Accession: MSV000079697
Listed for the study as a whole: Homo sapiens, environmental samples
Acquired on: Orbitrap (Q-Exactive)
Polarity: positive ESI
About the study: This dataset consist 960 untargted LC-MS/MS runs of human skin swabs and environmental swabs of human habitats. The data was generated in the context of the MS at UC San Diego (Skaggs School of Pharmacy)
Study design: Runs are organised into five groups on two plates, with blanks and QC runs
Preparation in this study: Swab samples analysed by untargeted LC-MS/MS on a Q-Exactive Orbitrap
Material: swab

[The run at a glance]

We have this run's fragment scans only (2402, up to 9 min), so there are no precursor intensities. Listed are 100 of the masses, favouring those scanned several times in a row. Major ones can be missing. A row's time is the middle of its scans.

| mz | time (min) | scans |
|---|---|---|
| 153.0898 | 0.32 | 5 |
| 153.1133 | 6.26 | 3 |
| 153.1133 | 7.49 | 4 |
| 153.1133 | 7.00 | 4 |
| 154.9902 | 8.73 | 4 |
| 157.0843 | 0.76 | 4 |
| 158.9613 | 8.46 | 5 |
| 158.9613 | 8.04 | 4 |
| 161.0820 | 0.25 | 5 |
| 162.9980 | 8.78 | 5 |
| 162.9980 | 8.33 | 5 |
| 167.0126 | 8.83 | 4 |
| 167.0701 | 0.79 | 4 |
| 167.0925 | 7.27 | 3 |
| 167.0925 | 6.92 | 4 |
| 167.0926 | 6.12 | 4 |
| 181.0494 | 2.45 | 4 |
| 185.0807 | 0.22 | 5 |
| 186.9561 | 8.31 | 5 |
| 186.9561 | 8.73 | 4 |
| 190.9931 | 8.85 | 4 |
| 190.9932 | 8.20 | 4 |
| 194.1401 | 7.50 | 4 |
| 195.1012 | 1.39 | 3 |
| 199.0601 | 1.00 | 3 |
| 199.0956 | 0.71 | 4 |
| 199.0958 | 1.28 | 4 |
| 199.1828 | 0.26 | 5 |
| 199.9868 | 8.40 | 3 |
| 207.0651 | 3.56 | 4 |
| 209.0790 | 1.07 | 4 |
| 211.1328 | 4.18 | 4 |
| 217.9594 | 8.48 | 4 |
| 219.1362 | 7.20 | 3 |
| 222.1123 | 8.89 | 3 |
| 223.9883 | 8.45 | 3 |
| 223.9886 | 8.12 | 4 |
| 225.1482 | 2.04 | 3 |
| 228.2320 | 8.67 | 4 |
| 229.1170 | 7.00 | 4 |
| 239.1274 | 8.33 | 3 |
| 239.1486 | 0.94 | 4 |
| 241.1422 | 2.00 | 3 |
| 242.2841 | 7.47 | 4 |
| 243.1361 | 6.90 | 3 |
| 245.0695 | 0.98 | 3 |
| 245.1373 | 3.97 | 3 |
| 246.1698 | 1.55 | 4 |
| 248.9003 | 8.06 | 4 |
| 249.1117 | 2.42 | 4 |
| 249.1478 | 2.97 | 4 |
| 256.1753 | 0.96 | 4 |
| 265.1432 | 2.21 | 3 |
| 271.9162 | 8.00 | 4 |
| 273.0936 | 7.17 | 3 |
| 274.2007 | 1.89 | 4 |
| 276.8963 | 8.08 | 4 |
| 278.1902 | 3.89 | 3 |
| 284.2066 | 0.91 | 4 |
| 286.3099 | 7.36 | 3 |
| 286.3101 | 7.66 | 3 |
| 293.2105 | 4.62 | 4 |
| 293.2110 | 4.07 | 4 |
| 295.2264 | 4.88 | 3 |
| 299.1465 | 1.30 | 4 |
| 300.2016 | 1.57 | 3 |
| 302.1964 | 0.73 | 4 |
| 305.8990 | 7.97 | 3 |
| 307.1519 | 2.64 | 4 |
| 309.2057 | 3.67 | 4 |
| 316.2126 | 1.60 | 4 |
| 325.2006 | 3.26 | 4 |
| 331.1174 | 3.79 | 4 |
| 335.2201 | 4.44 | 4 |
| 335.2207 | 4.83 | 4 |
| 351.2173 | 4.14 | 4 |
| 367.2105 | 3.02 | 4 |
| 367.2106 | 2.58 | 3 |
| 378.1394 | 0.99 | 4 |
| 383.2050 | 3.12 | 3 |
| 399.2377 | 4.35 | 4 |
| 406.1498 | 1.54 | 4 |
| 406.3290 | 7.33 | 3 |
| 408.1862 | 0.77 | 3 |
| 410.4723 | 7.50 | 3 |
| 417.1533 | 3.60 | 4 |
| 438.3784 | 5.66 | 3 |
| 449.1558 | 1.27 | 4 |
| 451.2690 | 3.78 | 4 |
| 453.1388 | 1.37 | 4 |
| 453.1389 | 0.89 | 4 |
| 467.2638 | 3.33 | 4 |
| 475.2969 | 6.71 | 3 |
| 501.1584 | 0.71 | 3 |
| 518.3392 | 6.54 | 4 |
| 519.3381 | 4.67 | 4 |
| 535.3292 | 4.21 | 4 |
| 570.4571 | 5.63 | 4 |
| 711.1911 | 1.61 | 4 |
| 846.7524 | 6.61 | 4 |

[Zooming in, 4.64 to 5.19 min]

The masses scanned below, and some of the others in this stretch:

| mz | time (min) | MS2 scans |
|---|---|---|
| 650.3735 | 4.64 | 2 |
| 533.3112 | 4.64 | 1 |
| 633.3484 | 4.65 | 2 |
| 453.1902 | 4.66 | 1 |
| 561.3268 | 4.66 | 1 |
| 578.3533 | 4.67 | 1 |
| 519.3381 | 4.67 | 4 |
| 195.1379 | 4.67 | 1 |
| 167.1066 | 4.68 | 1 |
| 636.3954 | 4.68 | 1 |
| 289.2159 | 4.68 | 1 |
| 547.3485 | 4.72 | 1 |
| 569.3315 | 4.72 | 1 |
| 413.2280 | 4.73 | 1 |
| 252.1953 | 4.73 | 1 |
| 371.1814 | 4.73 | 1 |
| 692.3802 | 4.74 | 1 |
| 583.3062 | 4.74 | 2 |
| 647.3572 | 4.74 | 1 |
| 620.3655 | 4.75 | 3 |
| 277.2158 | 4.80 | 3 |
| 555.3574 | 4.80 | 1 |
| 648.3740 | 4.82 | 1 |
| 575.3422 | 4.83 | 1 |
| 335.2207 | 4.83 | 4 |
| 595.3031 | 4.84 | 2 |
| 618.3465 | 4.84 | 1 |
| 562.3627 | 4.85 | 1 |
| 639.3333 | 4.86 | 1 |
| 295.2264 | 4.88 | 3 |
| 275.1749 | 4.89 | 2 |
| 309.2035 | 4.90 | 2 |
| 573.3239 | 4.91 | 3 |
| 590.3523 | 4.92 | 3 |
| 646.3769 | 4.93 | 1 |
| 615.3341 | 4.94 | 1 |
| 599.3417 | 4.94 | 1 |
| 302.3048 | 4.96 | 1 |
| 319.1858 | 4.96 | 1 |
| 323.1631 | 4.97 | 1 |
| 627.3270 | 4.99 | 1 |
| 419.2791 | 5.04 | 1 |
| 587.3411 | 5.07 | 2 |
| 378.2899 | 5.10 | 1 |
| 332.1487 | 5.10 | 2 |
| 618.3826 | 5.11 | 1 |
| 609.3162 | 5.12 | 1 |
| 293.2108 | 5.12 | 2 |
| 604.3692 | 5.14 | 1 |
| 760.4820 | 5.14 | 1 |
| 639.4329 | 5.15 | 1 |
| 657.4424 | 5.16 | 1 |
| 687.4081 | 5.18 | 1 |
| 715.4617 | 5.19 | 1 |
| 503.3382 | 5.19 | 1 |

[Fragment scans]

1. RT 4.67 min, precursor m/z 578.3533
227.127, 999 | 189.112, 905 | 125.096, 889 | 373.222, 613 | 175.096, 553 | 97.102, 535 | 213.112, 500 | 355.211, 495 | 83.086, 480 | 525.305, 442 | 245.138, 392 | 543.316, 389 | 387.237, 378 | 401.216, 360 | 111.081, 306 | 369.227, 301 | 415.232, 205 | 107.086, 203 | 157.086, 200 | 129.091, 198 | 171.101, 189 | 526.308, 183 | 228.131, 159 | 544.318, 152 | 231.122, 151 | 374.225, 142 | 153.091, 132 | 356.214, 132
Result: Ion formula probably C28H52NO11+.
Assigned peaks: m/z 83.086 C6H11+; m/z 97.102 C7H13+; m/z 107.086 C8H11+; m/z 111.081 C7H11O+; m/z 129.091 C7H13O2+; m/z 153.091 C9H13O2+; m/z 157.086 C8H13O3+; m/z 171.101 C9H15O3+; m/z 175.096 C8H15O4+; m/z 189.112 C9H17O4+; m/z 213.112 C11H17O4+; m/z 227.127 C12H19O4+; m/z 231.122 C11H19O5+; m/z 245.138 C12H21O5+; m/z 355.211 C19H31O6+; m/z 369.227 C20H33O6+; m/z 373.222 C19H33O7+; m/z 387.237 C20H35O7+ loss of C8H17NO4; m/z 401.216 C20H33O8+ loss of C8H19NO3; m/z 415.232 C21H35O8+ loss of C7H17NO3; m/z 525.305 C28H45O9+ loss of 2 H2O + NH3; m/z 543.316 C28H47O10+ loss of H2O + NH3

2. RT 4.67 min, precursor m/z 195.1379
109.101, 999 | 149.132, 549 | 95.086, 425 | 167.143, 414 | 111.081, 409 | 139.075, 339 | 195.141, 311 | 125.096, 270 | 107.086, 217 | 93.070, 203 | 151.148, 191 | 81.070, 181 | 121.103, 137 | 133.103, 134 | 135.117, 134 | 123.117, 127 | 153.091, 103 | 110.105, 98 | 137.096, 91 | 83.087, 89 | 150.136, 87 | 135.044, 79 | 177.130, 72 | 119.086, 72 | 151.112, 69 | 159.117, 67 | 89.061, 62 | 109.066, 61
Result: C12H19O2+; most likely C12H18O2 as [M+H]+. No structure assigned.
Assigned peaks: m/z 81.070 C6H9+ loss of C6H10O2; m/z 93.070 C7H9+ loss of C5H10O2; m/z 95.086 C7H11+ loss of C5H8O2; m/z 107.086 C8H11+ loss of C4H8O2; m/z 109.101 C8H13+ loss of C4H6O2; m/z 111.081 C7H11O+ loss of C5H8O; m/z 119.086 C9H11+ loss of C3H8O2; m/z 123.117 C9H15+ loss of C3H4O2; m/z 135.117 C10H15+ loss of C2H4O2; m/z 137.096 C9H13O+ loss of C3H6O; m/z 139.075 C8H11O2+ loss of C4H8; m/z 149.132 C11H17+ loss of CH2O2; m/z 151.112 C10H15O+ loss of C2H4O; m/z 151.148 C11H19+ loss of CO2; m/z 153.091 C9H13O2+ loss of C3H6; m/z 159.117 C12H15+ loss of 2 H2O; m/z 167.143 C11H19O+ loss of CO

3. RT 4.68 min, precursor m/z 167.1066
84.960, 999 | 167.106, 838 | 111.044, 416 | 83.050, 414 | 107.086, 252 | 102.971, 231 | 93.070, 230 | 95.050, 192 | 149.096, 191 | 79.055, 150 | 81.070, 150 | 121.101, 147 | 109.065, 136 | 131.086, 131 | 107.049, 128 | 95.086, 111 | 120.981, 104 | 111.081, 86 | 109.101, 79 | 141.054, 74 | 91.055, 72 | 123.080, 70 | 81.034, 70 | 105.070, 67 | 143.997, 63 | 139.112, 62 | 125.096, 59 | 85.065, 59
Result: C10H15O2+; most likely C10H14O2 as [M+H]+. No structure assigned.
Assigned peaks: m/z 79.055 C6H7+ loss of C4H8O2; m/z 81.034 C5H5O+ loss of C5H10O; m/z 81.070 C6H9+ loss of C4H6O2; m/z 83.050 C5H7O+ loss of C5H8O; m/z 85.065 C5H9O+ loss of C5H6O; m/z 91.055 C7H7+ loss of C3H8O2; m/z 93.070 C7H9+ loss of C3H6O2; m/z 95.050 C6H7O+ loss of C4H8O; m/z 95.086 C7H11+ loss of C3H4O2; m/z 105.070 C8H9+ loss of C2H6O2; m/z 107.049 C7H7O+ loss of C3H8O; m/z 107.086 C8H11+ loss of C2H4O2; m/z 109.065 C7H9O+ loss of C3H6O; m/z 109.101 C8H13+ loss of C2H2O2; m/z 111.044 C6H7O2+ loss of C4H8; m/z 111.081 C7H11O+ loss of C3H4O; m/z 131.086 C10H11+ loss of 2 H2O; m/z 139.112 C9H15O+ loss of CO; m/z 167.106 C10H15O2+ precursor

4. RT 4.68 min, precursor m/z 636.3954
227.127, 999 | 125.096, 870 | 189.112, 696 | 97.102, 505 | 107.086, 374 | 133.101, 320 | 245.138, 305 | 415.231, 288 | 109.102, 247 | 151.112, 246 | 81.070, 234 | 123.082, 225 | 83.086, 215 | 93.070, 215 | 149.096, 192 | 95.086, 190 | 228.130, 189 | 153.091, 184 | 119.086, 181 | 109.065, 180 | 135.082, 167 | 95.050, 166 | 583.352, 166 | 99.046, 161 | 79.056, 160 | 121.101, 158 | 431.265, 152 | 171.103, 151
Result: Ion formula probably C31H58NO12+.
Assigned peaks: m/z 81.070 C6H9+; m/z 83.086 C6H11+; m/z 93.070 C7H9+; m/z 95.050 C6H7O+; m/z 95.086 C7H11+; m/z 97.102 C7H13+; m/z 107.086 C8H11+; m/z 109.065 C7H9O+; m/z 109.102 C8H13+; m/z 119.086 C9H11+; m/z 151.112 C10H15O+; m/z 153.091 C9H13O2+; m/z 171.103 C12H13N+•; m/z 189.112 C9H17O4+; m/z 227.127 C12H19O4+; m/z 245.138 C12H21O5+; m/z 415.231 C21H35O8+; m/z 431.265 C22H39O8+

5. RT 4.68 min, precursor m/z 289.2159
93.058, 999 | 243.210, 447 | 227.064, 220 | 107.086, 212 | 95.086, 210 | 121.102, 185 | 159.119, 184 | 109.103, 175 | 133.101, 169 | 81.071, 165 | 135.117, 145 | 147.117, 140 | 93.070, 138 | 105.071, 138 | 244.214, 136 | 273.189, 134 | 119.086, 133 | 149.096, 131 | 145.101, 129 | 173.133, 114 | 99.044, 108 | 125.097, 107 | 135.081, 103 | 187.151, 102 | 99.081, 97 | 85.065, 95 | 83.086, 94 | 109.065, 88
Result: C19H29O2+; most likely C19H28O2 as [M+H]+. No structure assigned.
Assigned peaks: m/z 81.071 C6H9+; m/z 83.086 C6H11+; m/z 85.065 C5H9O+; m/z 93.070 C7H9+ loss of C12H20O2; m/z 95.086 C7H11+ loss of C12H18O2; m/z 99.044 C5H7O2+ loss of C14H22; m/z 99.081 C6H11O+ loss of C13H18O; m/z 107.086 C8H11+ loss of C11H18O2; m/z 109.065 C7H9O+ loss of C12H20O; m/z 119.086 C9H11+ loss of C10H18O2; m/z 135.117 C10H15+ loss of C9H14O2; m/z 145.101 C11H13+ loss of C8H16O2; m/z 147.117 C11H15+ loss of C8H14O2; m/z 173.133 C13H17+ loss of C6H12O2; m/z 243.210 C18H27+ loss of CH2O2

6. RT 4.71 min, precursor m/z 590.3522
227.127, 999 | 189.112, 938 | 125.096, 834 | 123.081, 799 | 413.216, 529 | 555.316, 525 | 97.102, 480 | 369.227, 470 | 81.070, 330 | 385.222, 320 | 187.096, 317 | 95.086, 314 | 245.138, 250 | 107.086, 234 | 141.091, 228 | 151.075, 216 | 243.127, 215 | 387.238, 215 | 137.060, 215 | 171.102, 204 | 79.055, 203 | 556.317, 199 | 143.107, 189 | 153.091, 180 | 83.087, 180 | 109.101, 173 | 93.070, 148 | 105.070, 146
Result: Ion formula probably C29H52NO11+.
Assigned peaks: m/z 79.055 C6H7+; m/z 81.070 C6H9+; m/z 93.070 C7H9+; m/z 95.086 C7H11+; m/z 97.102 C7H13+; m/z 105.070 C8H9+; m/z 107.086 C8H11+; m/z 109.101 C8H13+; m/z 137.060 C8H9O2+; m/z 141.091 C8H13O2+; m/z 143.107 C8H15O2+; m/z 151.075 C9H11O2+; m/z 153.091 C9H13O2+; m/z 171.102 C9H15O3+; m/z 187.096 C9H15O4+; m/z 189.112 C9H17O4+; m/z 227.127 C12H19O4+; m/z 245.138 C12H21O5+; m/z 369.227 C20H33O6+; m/z 385.222 C20H33O7+; m/z 387.238 C20H35O7+; m/z 413.216 C21H33O8+ loss of C8H19NO3; m/z 555.316 C29H47O10+ loss of H2O + NH3

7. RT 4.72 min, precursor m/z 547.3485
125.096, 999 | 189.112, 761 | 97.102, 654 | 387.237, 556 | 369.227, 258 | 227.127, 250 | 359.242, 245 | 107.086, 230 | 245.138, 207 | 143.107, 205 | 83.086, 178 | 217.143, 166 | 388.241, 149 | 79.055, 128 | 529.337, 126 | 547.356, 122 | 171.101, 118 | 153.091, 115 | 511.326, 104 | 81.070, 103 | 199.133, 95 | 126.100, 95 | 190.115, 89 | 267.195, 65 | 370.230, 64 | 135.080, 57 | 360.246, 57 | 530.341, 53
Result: C28H51O10+; most likely C28H50O10 as [M+H]+. No structure assigned.
Assigned peaks: m/z 79.055 C6H7+; m/z 81.070 C6H9+; m/z 83.086 C6H11+; m/z 97.102 C7H13+; m/z 107.086 C8H11+; m/z 143.107 C8H15O2+; m/z 153.091 C9H13O2+; m/z 171.101 C9H15O3+; m/z 189.112 C9H17O4+; m/z 199.133 C11H19O3+; m/z 217.143 C11H21O4+; m/z 227.127 C12H19O4+; m/z 245.138 C12H21O5+; m/z 267.195 C16H27O3+; m/z 359.242 C19H35O6+ loss of C9H16O4; m/z 369.227 C20H33O6+ loss of C8H18O4; m/z 387.237 C20H35O7+ loss of C8H16O3; m/z 511.326 C28H47O8+ loss of 2 H2O; m/z 529.337 C28H49O9+ loss of H2O

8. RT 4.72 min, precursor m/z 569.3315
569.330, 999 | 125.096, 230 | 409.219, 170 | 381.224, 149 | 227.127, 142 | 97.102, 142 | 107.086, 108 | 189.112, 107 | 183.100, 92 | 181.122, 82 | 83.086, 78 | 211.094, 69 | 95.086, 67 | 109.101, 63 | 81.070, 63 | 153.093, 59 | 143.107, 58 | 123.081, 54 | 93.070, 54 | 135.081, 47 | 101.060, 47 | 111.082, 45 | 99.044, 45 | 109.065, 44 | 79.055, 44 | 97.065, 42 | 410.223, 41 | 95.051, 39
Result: Appears at about the same time as scan 7, and the two masses fit one molecule, C28H50O10, as [M+H]+ there and [M+Na]+ here. So this ion is probably C28H50NaO10+.
Assigned peaks: m/z 79.055 C6H7+; m/z 81.070 C6H9+; m/z 83.086 C6H11+; m/z 93.070 C7H9+; m/z 95.086 C7H11+; m/z 97.065 C6H9O+; m/z 97.102 C7H13+; m/z 99.044 C5H7O2+; m/z 101.060 C5H9O2+; m/z 107.086 C8H11+; m/z 109.065 C7H9O+; m/z 109.101 C8H13+; m/z 143.107 C8H15O2+; m/z 181.122 C11H17O2+; m/z 183.100 C8H16NaO3+; m/z 189.112 C9H17O4+; m/z 211.094 C9H16NaO4+; m/z 227.127 C12H19O4+; m/z 381.224 C19H34NaO6+ loss of C9H16O4; m/z 409.219 C20H34NaO7+ loss of C8H16O3; m/z 569.330 C28H50NaO10+ precursor

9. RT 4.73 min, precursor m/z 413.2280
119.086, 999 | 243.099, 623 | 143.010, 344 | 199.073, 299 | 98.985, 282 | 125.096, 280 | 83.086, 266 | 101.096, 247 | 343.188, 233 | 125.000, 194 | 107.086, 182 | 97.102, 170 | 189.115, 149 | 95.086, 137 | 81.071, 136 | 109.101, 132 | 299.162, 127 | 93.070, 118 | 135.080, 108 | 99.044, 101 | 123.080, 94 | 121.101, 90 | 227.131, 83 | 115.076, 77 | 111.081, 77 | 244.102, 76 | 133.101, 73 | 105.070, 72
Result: Ion formula probably C18H38O8P+. A better scan would help confirm this.
Assigned peaks: m/z 83.086 C6H11+; m/z 93.070 C7H9+; m/z 95.086 C7H11+; m/z 97.102 C7H13+; m/z 98.985 H4O4P+; m/z 99.044 C5H7O2+; m/z 101.096 C6H13O+; m/z 105.070 C8H9+; m/z 107.086 C8H11+; m/z 109.101 C8H13+; m/z 111.081 C7H11O+; m/z 115.076 C6H11O2+; m/z 119.086 C9H11+; m/z 125.000 C2H6O4P+; m/z 143.010 C2H8O5P+; m/z 199.073 C6H16O5P+; m/z 243.099 C8H20O6P+ loss of C10H18O2; m/z 299.162 C12H28O6P+ loss of C6H10O2; m/z 343.188 C14H32O7P+ loss of C4H6O

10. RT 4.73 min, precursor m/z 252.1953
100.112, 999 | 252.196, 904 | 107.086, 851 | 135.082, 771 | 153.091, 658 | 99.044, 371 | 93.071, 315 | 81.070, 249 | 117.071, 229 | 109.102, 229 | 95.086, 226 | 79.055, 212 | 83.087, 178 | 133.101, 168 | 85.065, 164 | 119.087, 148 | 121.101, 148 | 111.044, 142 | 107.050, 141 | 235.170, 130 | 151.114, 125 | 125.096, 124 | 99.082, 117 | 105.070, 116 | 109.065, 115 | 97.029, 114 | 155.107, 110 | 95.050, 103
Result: Composition C15H26NO2+; not identified further.
Assigned peaks: m/z 79.055 C6H7+ loss of C9H19NO2; m/z 81.070 C6H9+ loss of C9H17NO2; m/z 85.065 C5H9O+ loss of C10H17NO; m/z 95.050 C6H7O+ loss of C9H19NO; m/z 95.086 C7H11+ loss of C8H15NO2; m/z 97.029 C5H5O2+ loss of C10H21N; m/z 99.044 C5H7O2+ loss of C10H19N; m/z 100.112 C6H14N+ loss of C9H12O2; m/z 105.070 C8H9+ loss of C7H17NO2; m/z 107.050 C7H7O+ loss of C8H19NO; m/z 107.086 C8H11+ loss of C7H15NO2; m/z 109.065 C7H9O+ loss of C8H17NO; m/z 109.102 C8H13+ loss of C7H13NO2; m/z 111.044 C6H7O2+ loss of C9H19N; m/z 153.091 C9H13O2+ loss of C6H13N; m/z 155.107 C9H15O2+ loss of C6H11N; m/z 235.170 C15H23O2+ loss of NH3; m/z 252.196 C15H26NO2+ precursor

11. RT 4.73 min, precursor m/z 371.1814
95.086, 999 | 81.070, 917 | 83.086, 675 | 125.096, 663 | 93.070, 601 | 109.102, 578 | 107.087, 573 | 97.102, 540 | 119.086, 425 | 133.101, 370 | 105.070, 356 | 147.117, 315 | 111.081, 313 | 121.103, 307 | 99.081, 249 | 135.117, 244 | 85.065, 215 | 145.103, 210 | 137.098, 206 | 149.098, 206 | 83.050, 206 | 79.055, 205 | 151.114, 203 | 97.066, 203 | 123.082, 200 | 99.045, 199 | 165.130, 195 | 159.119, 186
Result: Ion formula probably C20H28NaO5+.
Assigned peaks: m/z 81.070 C6H9+; m/z 83.086 C6H11+; m/z 85.065 C5H9O+; m/z 93.070 C7H9+; m/z 95.086 C7H11+; m/z 97.102 C7H13+; m/z 99.081 C6H11O+; m/z 105.070 C8H9+; m/z 109.102 C8H13+; m/z 111.081 C7H11O+; m/z 119.086 C9H11+; m/z 135.117 C10H15+; m/z 147.117 C11H15+

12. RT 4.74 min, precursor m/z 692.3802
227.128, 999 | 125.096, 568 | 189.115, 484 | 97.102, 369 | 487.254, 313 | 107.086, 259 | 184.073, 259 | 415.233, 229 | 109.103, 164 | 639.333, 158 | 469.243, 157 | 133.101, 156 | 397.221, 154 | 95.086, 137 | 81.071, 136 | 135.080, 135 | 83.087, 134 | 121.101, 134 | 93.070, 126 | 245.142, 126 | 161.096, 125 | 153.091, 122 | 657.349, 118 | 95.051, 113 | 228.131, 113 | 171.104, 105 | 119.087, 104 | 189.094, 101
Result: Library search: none. No formula scored well. By mass alone: 153.091 C9H13O2+, 107.086 C8H11+, 97.102 C7H13+, 95.086 C7H11+.

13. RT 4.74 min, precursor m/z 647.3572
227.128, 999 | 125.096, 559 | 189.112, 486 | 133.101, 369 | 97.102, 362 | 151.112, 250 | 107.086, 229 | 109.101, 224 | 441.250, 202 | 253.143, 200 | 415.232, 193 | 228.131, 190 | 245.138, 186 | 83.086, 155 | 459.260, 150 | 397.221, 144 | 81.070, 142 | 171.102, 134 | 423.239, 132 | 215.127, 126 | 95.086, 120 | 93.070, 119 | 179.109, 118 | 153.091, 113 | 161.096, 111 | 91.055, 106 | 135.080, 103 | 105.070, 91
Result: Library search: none. No formula scored well. By mass alone: 171.102 C9H15O3+, 151.112 C10H15O+, 109.101 C8H13+, 107.086 C8H11+, 105.070 C8H9+, 97.102 C7H13+, 95.086 C7H11+, 93.070 C7H9+, 91.055 C7H7+, 83.086 C6H11+.

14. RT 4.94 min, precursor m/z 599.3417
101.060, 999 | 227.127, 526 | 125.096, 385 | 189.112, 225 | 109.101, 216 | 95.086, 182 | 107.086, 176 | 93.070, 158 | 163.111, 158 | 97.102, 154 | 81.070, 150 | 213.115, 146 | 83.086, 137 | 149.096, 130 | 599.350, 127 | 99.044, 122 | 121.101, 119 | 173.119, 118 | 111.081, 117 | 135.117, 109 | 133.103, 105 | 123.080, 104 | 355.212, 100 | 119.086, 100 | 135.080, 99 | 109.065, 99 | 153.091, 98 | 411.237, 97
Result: The ion is best explained as C31H51O11+.
Assigned peaks: m/z 81.070 C6H9+; m/z 83.086 C6H11+; m/z 93.070 C7H9+; m/z 95.086 C7H11+; m/z 97.102 C7H13+; m/z 99.044 C5H7O2+; m/z 101.060 C5H9O2+; m/z 107.086 C8H11+; m/z 109.065 C7H9O+; m/z 109.101 C8H13+; m/z 111.081 C7H11O+; m/z 119.086 C9H11+; m/z 135.117 C10H15+; m/z 153.091 C9H13O2+; m/z 163.111 C11H15O+; m/z 189.112 C9H17O4+; m/z 227.127 C12H19O4+; m/z 355.212 C19H31O6+; m/z 411.237 C22H35O7+ loss of C9H16O4; m/z 599.350 C31H51O11+ precursor

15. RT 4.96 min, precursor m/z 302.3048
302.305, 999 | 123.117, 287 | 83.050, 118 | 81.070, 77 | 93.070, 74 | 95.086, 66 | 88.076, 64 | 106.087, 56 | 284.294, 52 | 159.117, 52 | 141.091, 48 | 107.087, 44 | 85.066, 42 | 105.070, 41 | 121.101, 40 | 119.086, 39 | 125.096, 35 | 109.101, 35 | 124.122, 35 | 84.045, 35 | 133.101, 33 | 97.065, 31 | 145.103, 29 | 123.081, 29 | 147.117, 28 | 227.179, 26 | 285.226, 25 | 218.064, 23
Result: Composition C18H40NO2+; not identified further.
Assigned peaks: m/z 81.070 C6H9+; m/z 83.050 C5H7O+; m/z 93.070 C7H9+; m/z 95.086 C7H11+; m/z 97.065 C6H9O+; m/z 109.101 C8H13+; m/z 123.117 C9H15+; m/z 284.294 C18H38NO+ loss of H2O; m/z 302.305 C18H40NO2+ precursor

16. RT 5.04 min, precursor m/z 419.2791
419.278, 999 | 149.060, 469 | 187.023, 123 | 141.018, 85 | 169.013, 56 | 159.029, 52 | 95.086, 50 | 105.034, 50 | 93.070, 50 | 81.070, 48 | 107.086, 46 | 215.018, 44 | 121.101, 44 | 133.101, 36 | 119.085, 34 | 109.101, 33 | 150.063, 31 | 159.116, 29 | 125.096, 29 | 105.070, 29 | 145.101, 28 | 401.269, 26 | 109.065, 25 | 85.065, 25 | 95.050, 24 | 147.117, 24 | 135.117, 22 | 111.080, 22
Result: The ion is best explained as C25H39O5+.
Assigned peaks: m/z 81.070 C6H9+; m/z 85.065 C5H9O+; m/z 93.070 C7H9+; m/z 95.050 C6H7O+; m/z 95.086 C7H11+; m/z 105.034 C7H5O+; m/z 105.070 C8H9+; m/z 107.086 C8H11+; m/z 109.065 C7H9O+; m/z 109.101 C8H13+; m/z 111.080 C7H11O+; m/z 119.085 C9H11+; m/z 135.117 C10H15+; m/z 141.018 C6H5O4+; m/z 145.101 C11H13+; m/z 147.117 C11H15+; m/z 149.060 C9H9O2+; m/z 159.029 C6H7O5+; m/z 159.116 C12H15+; m/z 169.013 C7H5O5+; m/z 401.269 C25H37O4+ loss of H2O; m/z 419.278 C25H39O5+ precursor

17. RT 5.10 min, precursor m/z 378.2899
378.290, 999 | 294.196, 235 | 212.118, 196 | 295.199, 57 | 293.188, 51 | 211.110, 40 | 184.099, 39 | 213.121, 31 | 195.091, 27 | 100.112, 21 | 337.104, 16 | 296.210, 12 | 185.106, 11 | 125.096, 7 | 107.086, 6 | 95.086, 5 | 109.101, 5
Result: Formula only (level 4): ion C25H36N3+; adduct uncertain.
Assigned peaks: m/z 100.112 C6H14N+; m/z 184.099 C12H12N2+•; m/z 195.091 C13H11N2+ loss of C12H25N; m/z 211.110 C13H13N3+•; m/z 212.118 C13H14N3+ loss of C12H22; m/z 293.188 C19H23N3+•; m/z 294.196 C19H24N3+ loss of C6H12; m/z 378.290 C25H36N3+ precursor

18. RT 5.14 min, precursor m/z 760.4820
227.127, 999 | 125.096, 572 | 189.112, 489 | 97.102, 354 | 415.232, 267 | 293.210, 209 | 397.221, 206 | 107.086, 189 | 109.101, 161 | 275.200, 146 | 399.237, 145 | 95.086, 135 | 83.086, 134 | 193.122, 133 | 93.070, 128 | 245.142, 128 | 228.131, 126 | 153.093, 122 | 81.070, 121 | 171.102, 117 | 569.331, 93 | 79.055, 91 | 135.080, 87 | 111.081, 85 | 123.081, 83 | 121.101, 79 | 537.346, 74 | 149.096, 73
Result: C39H70NO13+; most likely C39H66O13 as [M+NH4]+. No structure assigned.
Assigned peaks: m/z 79.055 C6H7+; m/z 81.070 C6H9+; m/z 83.086 C6H11+; m/z 93.070 C7H9+; m/z 95.086 C7H11+; m/z 97.102 C7H13+; m/z 107.086 C8H11+; m/z 109.101 C8H13+; m/z 111.081 C7H11O+; m/z 171.102 C9H15O3+; m/z 189.112 C9H17O4+; m/z 193.122 C12H17O2+; m/z 227.127 C12H19O4+; m/z 275.200 C18H27O2+; m/z 293.210 C18H29O3+; m/z 397.221 C21H33O7+; m/z 399.237 C21H35O7+; m/z 415.232 C21H35O8+; m/z 569.331 C30H49O10+ loss of C9H21NO3

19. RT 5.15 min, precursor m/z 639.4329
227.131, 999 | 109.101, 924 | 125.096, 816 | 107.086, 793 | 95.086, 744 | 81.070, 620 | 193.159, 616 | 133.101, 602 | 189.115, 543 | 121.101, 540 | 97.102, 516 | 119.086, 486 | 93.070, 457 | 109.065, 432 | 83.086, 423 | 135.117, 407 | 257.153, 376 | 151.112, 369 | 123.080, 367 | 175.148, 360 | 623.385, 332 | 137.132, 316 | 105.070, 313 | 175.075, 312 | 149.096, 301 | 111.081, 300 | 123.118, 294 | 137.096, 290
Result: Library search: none. Tentative formulas, best first: C33H59N4O8+, score 0.27; C31H64N2O9P+, score 0.12. By mass alone: 151.112 C10H15O+, 137.132 C10H17+, 137.096 C9H13O+, 135.117 C10H15+, 119.086 C9H11+, 111.081 C7H11O+, 109.101 C8H13+, 109.065 C7H9O+, 107.086 C8H11+, 105.070 C8H9+, 97.102 C7H13+, 95.086 C7H11+, 93.070 C7H9+, 83.086 C6H11+.

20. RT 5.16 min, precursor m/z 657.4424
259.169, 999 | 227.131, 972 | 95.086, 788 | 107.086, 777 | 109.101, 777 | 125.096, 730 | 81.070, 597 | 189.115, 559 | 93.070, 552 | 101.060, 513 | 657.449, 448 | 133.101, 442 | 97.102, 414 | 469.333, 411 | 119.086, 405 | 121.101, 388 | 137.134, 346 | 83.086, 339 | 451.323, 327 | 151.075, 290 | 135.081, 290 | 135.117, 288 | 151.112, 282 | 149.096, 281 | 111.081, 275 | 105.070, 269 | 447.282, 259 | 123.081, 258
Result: [M+H]+ of C32H64O13; best candidate, uncertain: CCCCCCCCCC(=O)OCCOCCOCCOCCOCCOCCOCCOCCOCCOCCOCCO. A better scan would help confirm this.
Assigned peaks: m/z 81.070 C6H9+; m/z 83.086 C6H11+; m/z 93.070 C7H9+; m/z 95.086 C7H11+; m/z 97.102 C7H13+; m/z 101.060 C5H9O2+; m/z 105.070 C8H9+; m/z 107.086 C8H11+; m/z 109.101 C8H13+; m/z 111.081 C7H11O+; m/z 119.086 C9H11+; m/z 135.117 C10H15+; m/z 151.075 C9H11O2+; m/z 151.112 C10H15O+; m/z 259.169 C17H23O2+; m/z 657.449 C32H65O13+ precursor
Possible structures for C32H64O13 [M+H]+ (probability): CCCCCCCCCC(=O)OCCOCCOCCOCCOCCOCCOCCOCCOCCOCCOCCO (60%); other (40%)

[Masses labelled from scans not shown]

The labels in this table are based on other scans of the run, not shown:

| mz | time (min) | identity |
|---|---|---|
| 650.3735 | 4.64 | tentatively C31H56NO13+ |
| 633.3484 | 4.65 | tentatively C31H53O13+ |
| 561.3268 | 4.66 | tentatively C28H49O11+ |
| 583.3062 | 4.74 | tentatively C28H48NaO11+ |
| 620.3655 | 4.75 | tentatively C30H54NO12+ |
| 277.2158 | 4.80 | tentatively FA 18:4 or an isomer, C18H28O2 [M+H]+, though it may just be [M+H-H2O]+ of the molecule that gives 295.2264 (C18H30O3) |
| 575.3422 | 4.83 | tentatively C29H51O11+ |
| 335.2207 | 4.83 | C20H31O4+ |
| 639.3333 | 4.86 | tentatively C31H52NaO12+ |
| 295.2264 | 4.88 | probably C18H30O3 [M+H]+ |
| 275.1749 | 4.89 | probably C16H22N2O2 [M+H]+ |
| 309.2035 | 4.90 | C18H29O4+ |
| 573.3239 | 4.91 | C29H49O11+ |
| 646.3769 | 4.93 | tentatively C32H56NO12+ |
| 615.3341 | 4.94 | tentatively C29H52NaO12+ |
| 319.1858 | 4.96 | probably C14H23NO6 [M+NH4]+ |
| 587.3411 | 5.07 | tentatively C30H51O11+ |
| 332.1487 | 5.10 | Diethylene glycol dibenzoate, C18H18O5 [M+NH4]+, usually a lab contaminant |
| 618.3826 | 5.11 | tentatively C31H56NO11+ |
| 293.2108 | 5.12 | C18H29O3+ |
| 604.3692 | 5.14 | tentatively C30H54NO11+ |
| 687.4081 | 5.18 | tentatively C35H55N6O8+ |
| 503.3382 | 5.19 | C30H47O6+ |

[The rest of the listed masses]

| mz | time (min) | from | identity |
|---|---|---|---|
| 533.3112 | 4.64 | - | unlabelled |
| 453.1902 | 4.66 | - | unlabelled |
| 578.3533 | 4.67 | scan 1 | tentatively C28H52NO11+ |
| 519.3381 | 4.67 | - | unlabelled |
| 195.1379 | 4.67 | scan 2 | probably C12H18O2 [M+H]+ |
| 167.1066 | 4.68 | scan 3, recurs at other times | probably C10H14O2 [M+H]+ (perhaps background, or a peak's tail) |
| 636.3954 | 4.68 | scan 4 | tentatively C31H58NO12+ |
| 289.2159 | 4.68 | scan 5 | probably C19H28O2 [M+H]+ |
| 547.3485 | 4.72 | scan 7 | probably C28H50O10 [M+H]+ |
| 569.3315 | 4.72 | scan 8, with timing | probably [M+Na]+ of the molecule that gives 547.3485 (C28H50O10) |
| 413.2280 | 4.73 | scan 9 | tentatively C18H38O8P+ |
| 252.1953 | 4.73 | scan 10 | C15H26NO2+ |
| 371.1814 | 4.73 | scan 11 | tentatively C20H28NaO5+ |
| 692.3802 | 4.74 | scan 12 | unlabelled |
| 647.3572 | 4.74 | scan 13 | unlabelled |
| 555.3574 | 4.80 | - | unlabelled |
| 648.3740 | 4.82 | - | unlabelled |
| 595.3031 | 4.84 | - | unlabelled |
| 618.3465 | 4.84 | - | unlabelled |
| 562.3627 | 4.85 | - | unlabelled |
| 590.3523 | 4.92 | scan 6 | tentatively C29H52NO11+ |
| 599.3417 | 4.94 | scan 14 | C31H51O11+ |
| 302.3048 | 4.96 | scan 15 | C18H40NO2+ |
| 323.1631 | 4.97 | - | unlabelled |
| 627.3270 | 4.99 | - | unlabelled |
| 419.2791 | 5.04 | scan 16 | C25H39O5+ |
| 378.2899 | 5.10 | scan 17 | C25H36N3+ |
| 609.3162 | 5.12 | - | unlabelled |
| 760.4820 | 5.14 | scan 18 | probably C39H66O13 [M+NH4]+ |
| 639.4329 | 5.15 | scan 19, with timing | probably [M+H-H2O]+ of the molecule that gives 657.4424 (C32H64O13), usually a lab contaminant |
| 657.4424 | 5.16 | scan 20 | tentatively CCCCCCCCCC(=O)OCCOCCOCCOCCOCCOCCOCCOCCOCCOCCOCCO, C32H64O13 [M+H]+, usually a lab contaminant |
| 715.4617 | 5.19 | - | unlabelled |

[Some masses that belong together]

- At 4.72 min, 2 masses probably come from one molecule, C28H50O10: 547.3485 [M+H]+ and 569.3315 [M+Na]+.
- At 5.16 min, 2 masses probably come from one molecule, tentatively CCCCCCCCCC(=O)OCCOCCOCCOCCOCCOCCOCCOCCOCCOCCOCCO (C32H64O13), usually a lab contaminant: 657.4424 [M+H]+ and 639.4329 [M+H-H2O]+.